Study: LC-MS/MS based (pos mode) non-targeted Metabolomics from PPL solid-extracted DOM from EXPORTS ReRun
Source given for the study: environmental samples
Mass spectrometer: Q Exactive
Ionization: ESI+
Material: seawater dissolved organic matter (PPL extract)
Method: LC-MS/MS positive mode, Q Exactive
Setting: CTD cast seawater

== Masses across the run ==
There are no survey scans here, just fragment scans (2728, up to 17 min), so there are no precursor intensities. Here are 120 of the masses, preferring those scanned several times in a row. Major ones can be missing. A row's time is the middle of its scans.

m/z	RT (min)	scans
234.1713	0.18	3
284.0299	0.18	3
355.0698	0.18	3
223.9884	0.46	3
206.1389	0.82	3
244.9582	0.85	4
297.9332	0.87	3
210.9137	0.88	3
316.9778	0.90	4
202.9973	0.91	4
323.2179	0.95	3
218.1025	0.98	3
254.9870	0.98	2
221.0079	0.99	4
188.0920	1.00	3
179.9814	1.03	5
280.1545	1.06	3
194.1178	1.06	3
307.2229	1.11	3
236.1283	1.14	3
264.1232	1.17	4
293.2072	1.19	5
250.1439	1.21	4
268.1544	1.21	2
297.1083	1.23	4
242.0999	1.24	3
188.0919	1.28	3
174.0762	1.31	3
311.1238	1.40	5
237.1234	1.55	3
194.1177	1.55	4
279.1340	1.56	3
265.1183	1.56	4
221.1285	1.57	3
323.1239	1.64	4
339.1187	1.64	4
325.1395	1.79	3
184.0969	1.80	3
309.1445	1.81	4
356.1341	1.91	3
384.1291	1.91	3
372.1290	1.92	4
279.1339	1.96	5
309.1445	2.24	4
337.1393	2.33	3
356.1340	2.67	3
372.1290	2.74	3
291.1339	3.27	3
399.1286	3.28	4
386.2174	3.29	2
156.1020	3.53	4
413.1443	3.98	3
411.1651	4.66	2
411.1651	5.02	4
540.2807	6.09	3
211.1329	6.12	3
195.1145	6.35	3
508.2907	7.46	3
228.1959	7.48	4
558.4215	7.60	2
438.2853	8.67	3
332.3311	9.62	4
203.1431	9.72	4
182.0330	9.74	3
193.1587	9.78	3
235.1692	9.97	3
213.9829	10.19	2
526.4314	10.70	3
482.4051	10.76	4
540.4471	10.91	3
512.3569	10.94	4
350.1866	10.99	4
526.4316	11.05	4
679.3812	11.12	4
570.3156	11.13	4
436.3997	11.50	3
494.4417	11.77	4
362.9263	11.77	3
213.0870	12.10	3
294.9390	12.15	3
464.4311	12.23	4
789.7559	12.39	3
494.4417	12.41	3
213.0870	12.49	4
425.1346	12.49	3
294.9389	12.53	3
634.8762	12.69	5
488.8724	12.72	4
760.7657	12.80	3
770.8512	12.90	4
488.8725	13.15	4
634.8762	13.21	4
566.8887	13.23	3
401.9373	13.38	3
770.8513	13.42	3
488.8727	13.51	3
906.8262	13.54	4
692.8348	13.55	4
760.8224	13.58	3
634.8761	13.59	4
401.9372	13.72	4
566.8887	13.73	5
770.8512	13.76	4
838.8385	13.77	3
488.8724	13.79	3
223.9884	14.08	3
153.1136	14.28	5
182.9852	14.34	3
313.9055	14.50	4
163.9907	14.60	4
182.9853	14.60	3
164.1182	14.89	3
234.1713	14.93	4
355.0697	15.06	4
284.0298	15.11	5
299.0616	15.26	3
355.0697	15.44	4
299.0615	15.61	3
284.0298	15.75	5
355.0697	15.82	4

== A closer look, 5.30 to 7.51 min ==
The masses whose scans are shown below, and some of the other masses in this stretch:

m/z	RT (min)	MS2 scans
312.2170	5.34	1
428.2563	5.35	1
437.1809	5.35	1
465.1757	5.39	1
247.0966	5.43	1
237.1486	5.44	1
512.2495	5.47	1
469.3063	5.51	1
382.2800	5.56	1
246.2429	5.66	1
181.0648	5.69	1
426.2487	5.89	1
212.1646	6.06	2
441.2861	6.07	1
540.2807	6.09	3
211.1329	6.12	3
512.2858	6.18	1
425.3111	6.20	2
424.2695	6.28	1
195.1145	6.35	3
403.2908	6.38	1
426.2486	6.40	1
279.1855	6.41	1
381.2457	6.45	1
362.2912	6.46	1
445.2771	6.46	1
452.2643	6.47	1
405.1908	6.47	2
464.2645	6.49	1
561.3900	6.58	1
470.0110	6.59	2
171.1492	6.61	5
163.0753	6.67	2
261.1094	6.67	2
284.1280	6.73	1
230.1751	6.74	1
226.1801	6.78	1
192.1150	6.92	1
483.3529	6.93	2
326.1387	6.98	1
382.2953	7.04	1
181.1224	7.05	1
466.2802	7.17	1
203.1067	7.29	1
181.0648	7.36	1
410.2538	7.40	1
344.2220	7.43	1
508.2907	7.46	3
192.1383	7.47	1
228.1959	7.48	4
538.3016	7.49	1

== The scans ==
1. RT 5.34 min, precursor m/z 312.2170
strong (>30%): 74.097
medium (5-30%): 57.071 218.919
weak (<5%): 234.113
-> The ion is C17H30NO4+.
Peak assignments: 74.097 C4H12N+; 57.071 C4H9+

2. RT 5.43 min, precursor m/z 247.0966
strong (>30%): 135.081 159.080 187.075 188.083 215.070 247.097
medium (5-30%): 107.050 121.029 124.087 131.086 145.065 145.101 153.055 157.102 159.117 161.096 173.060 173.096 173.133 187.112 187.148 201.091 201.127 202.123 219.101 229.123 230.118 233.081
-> The ion is C14H15O4+.
Peak assignments: 247.097 C14H15O4+ precursor; 233.081 C13H13O4+ (CH2 lost); 219.101 C13H15O3+ (CO lost); 215.070 C13H11O3+ (CH4O lost); 201.091 C13H13O2+ (CH2O2 lost); 188.083 C12H12O2+•; 187.075 C12H11O2+ (C2H4O2 lost); 173.096 C12H13O+ (C2H2O3 lost); 173.060 C11H9O2+ (C3H6O2 lost); 161.096 C11H13O+ (C3H2O3 lost); 159.117 C12H15+ (C2O4 lost); 159.080 C11H11O+ (C3H4O3 lost); 157.102 C12H13+ (C2H2O4 lost); 153.055 C8H9O3+ (C6H6O lost); 145.101 C11H13+ (C3H2O4 lost); 145.065 C10H9O+ (C4H6O3 lost); 135.081 C9H11O+ (C5H4O3 lost); 131.086 C10H11+ (C4H4O4 lost); 121.029 C7H5O2+ (C7H10O2 lost); 107.050 C7H7O+ (C7H8O3 lost)

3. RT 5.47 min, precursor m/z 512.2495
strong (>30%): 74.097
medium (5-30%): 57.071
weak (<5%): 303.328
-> Ion formula probably C25H38NO10+.
Peak assignments: 74.097 C4H12N+; 57.071 C4H9+

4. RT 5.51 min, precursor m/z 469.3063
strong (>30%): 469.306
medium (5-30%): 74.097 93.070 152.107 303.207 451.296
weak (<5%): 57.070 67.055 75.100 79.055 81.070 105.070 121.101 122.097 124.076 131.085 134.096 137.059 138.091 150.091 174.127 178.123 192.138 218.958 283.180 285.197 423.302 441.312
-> The ion is C28H41N2O4+.
Peak assignments: 469.306 C28H41N2O4+ precursor; 451.296 C28H39N2O3+ (H2O lost); 441.312 C27H41N2O3+ (CO lost); 423.302 C27H39N2O2+ (CH2O2 lost); 303.207 C18H27N2O2+ (C10H14O2 lost); 285.197 C18H25N2O+ (C10H16O3 lost); 283.180 C18H23N2O+ (C10H18O3 lost); 178.123 C11H16NO+; 152.107 C9H14NO+; 138.091 C8H12NO+; 137.059 C8H9O2+; 134.096 C9H12N+; 131.085 C10H11+; 124.076 C7H10NO+; 122.097 C8H12N+; 121.101 C9H13+; 105.070 C8H9+; 93.070 C7H9+; 81.070 C6H9+; 79.055 C6H7+; 74.097 C4H12N+; 67.055 C5H7+; 57.070 C4H9+

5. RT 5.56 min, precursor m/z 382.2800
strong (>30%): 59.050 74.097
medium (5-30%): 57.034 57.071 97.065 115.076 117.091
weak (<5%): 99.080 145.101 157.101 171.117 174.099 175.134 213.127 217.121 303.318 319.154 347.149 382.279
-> The ion is C18H40NO7+.
Peak assignments: 382.279 C18H40NO7+ precursor; 117.091 C6H13O2+; 115.076 C6H11O2+; 97.065 C6H9O+; 59.050 C3H7O+; 57.071 C4H9+; 57.034 C3H5O+

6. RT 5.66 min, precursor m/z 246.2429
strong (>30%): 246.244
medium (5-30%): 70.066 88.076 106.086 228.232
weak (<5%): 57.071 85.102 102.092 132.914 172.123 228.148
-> The ion is C14H32NO2+.
Peak assignments: 246.244 C14H32NO2+ precursor; 228.232 C14H30NO+ (H2O lost); 85.102 C6H13+ (C8H19NO2 lost); 57.071 C4H9+ (C10H23NO2 lost)

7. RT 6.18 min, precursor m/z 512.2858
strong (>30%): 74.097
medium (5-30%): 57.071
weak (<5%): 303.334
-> The ion is C26H42NO9+. This ion alone may not settle the call.
Peak assignments: 74.097 C4H12N+; 57.071 C4H9+

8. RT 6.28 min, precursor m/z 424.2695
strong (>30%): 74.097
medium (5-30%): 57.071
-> Ion formula probably C23H38NO6+.
Peak assignments: 74.097 C4H12N+; 57.071 C4H9+

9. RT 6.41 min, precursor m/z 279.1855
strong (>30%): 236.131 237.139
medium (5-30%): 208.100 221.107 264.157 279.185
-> C19H23N2+; most likely C19H22N2 as [M+H]+. No structure assigned.
Candidates for C19H22N2 [M+H]+, with the chance of each: CCN(c1ccc(-c2cc3ccccc3[nH]2)cc1)C(C)C (in silico) 0.10; something else 0.90
Peak assignments: 279.185 C19H23N2+ precursor; 237.139 C16H17N2+ (C3H6 lost); 236.131 C16H16N2+•; 221.107 C15H13N2+ (C4H10 lost); 208.100 C14H12N2+•

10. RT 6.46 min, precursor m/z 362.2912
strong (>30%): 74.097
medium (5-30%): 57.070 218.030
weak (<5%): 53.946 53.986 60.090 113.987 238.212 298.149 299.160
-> Fragments with one fitting formula: 74.097 C4H12N+, 57.070 C4H9+. Candidate ion formulas, none certain: C19H40NO5+, score 0.21.

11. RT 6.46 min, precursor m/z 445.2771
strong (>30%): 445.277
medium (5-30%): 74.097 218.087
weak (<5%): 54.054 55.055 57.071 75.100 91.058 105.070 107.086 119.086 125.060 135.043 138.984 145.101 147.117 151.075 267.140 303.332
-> Fragments with one fitting formula: 125.060 C7H9O2+, 119.086 C9H11+, 107.086 C8H11+, 74.097 C4H12N+, 57.071 C4H9+.

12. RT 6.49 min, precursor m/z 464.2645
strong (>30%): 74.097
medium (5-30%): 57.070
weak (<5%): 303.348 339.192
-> Fragments with one fitting formula: 74.097 C4H12N+, 57.070 C4H9+. Candidate ion formulas, none certain: C25H38NO7+, score 0.71.

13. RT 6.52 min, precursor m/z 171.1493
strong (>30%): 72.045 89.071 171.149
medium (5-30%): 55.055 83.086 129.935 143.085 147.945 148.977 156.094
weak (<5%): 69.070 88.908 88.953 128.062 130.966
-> Tentatively 3-Cyclohexyl-1,1-dimethylurea, CN(C)C(=O)NC1CCCCC1 (C9H18N2O, [M+H]+).
Candidates for C9H18N2O [M+H]+, with the chance of each: 3-Cyclohexyl-1,1-dimethylurea, CN(C)C(=O)NC1CCCCC1 0.55; something else 0.45
Peak assignments: 171.149 C9H19N2O+ precursor; 89.071 C3H9N2O+ (C6H10 lost); 83.086 C6H11+ (C3H8N2O lost); 72.045 C3H6NO+ (C6H13N lost); 69.070 C5H9+ (C4H10N2O lost); 55.055 C4H7+ (C5H12N2O lost)

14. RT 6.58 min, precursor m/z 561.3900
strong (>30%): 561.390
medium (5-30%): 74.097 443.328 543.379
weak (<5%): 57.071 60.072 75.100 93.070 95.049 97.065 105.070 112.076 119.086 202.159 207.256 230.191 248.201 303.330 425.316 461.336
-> Ion formula probably C32H53N2O6+.
Peak assignments: 561.390 C32H53N2O6+ precursor; 443.328 C27H43N2O3+ (C5H10O3 lost); 425.316 C24H43NO5+•; 248.201 C16H26NO+; 230.191 C16H24N+; 202.159 C14H20N+; 119.086 C9H11+; 112.076 C6H10NO+; 105.070 C8H9+; 97.065 C6H9O+; 95.049 C6H7O+; 93.070 C7H9+; 74.097 C4H12N+; 57.071 C4H9+

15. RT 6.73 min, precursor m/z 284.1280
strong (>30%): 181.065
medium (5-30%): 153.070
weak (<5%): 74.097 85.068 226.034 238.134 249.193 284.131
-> The ion is C17H18NO3+.
Peak assignments: 284.131 C17H18NO3+ precursor; 181.065 C13H9O+ (C4H9NO2 lost); 153.070 C12H9+ (C5H9NO3 lost)

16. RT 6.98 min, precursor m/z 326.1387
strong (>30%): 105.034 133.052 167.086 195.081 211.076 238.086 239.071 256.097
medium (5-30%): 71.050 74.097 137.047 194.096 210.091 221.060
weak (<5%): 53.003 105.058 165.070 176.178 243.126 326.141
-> The ion is C19H20NO4+.
Peak assignments: 326.141 C19H20NO4+ precursor; 256.097 C15H14NO3+ (C4H6O lost); 239.071 C15H11O3+ (C4H9NO lost); 238.086 C15H12NO2+ (C4H8O2 lost); 221.060 C15H9O2+ (C4H11NO2 lost); 211.076 C14H11O2+ (C5H9NO2 lost); 210.091 C14H12NO+ (C5H8O3 lost); 195.081 C14H11O+ (C5H9NO3 lost); 167.086 C13H11+ (C6H9NO4 lost); 165.070 C13H9+ (C6H11NO4 lost); 137.047 C7H7NO2+•; 133.052 C8H7NO+•; 105.034 C7H5O+; 74.097 C4H12N+; 71.050 C4H7O+

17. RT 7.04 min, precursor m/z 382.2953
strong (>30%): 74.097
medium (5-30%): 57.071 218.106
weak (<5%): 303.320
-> The ion is C22H40NO4+.
Peak assignments: 74.097 C4H12N+; 57.071 C4H9+

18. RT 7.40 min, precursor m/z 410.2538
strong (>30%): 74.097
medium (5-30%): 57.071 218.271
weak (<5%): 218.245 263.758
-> The ion is C22H36NO6+.
Peak assignments: 74.097 C4H12N+; 57.071 C4H9+

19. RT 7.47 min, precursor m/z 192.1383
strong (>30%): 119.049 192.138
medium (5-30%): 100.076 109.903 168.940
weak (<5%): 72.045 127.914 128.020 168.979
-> The ion is C12H18NO+. Class: Benzene and substituted derivatives.
Peak assignments: 192.138 C12H18NO+ precursor; 119.049 C8H7O+ (C4H11N lost); 100.076 C5H10NO+ (C7H8 lost)

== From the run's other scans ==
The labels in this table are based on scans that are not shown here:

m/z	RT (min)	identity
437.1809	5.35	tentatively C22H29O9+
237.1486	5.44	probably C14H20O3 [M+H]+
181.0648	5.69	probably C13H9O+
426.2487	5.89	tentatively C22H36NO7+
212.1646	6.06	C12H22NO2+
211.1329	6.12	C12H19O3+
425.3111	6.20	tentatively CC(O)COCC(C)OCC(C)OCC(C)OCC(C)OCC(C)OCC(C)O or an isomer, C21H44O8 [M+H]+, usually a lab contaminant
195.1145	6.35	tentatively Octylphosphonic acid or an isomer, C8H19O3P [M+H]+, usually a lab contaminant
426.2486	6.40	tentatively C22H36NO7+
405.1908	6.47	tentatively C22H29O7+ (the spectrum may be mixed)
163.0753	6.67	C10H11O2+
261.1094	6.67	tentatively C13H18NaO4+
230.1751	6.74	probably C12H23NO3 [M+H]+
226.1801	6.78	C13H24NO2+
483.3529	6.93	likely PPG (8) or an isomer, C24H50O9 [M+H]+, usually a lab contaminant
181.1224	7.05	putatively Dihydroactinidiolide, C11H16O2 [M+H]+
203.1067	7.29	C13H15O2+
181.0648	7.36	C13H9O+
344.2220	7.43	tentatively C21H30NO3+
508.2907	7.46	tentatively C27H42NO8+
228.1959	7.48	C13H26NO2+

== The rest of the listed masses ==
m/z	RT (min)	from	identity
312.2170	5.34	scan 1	C17H30NO4+
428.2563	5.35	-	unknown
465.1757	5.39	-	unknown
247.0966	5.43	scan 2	C14H15O4+
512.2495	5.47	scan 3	tentatively C25H38NO10+
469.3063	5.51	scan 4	C28H41N2O4+
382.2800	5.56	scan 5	C18H40NO7+
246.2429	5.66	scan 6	C14H32NO2+
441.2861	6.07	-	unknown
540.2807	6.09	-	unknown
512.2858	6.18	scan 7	probably C26H42NO9+
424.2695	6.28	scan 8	tentatively C23H38NO6+
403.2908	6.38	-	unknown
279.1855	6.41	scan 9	probably C19H22N2 [M+H]+
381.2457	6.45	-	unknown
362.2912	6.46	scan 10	unknown
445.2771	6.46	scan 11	unknown
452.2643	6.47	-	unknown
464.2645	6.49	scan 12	unknown
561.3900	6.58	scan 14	tentatively C32H53N2O6+
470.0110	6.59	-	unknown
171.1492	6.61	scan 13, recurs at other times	tentatively 3-Cyclohexyl-1,1-dimethylurea, C9H18N2O [M+H]+ (perhaps background, or a peak's tail)
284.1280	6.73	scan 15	C17H18NO3+
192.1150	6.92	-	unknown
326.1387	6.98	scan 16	C19H20NO4+
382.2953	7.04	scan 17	C22H40NO4+
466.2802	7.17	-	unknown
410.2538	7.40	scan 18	C22H36NO6+
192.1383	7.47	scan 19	C12H18NO+
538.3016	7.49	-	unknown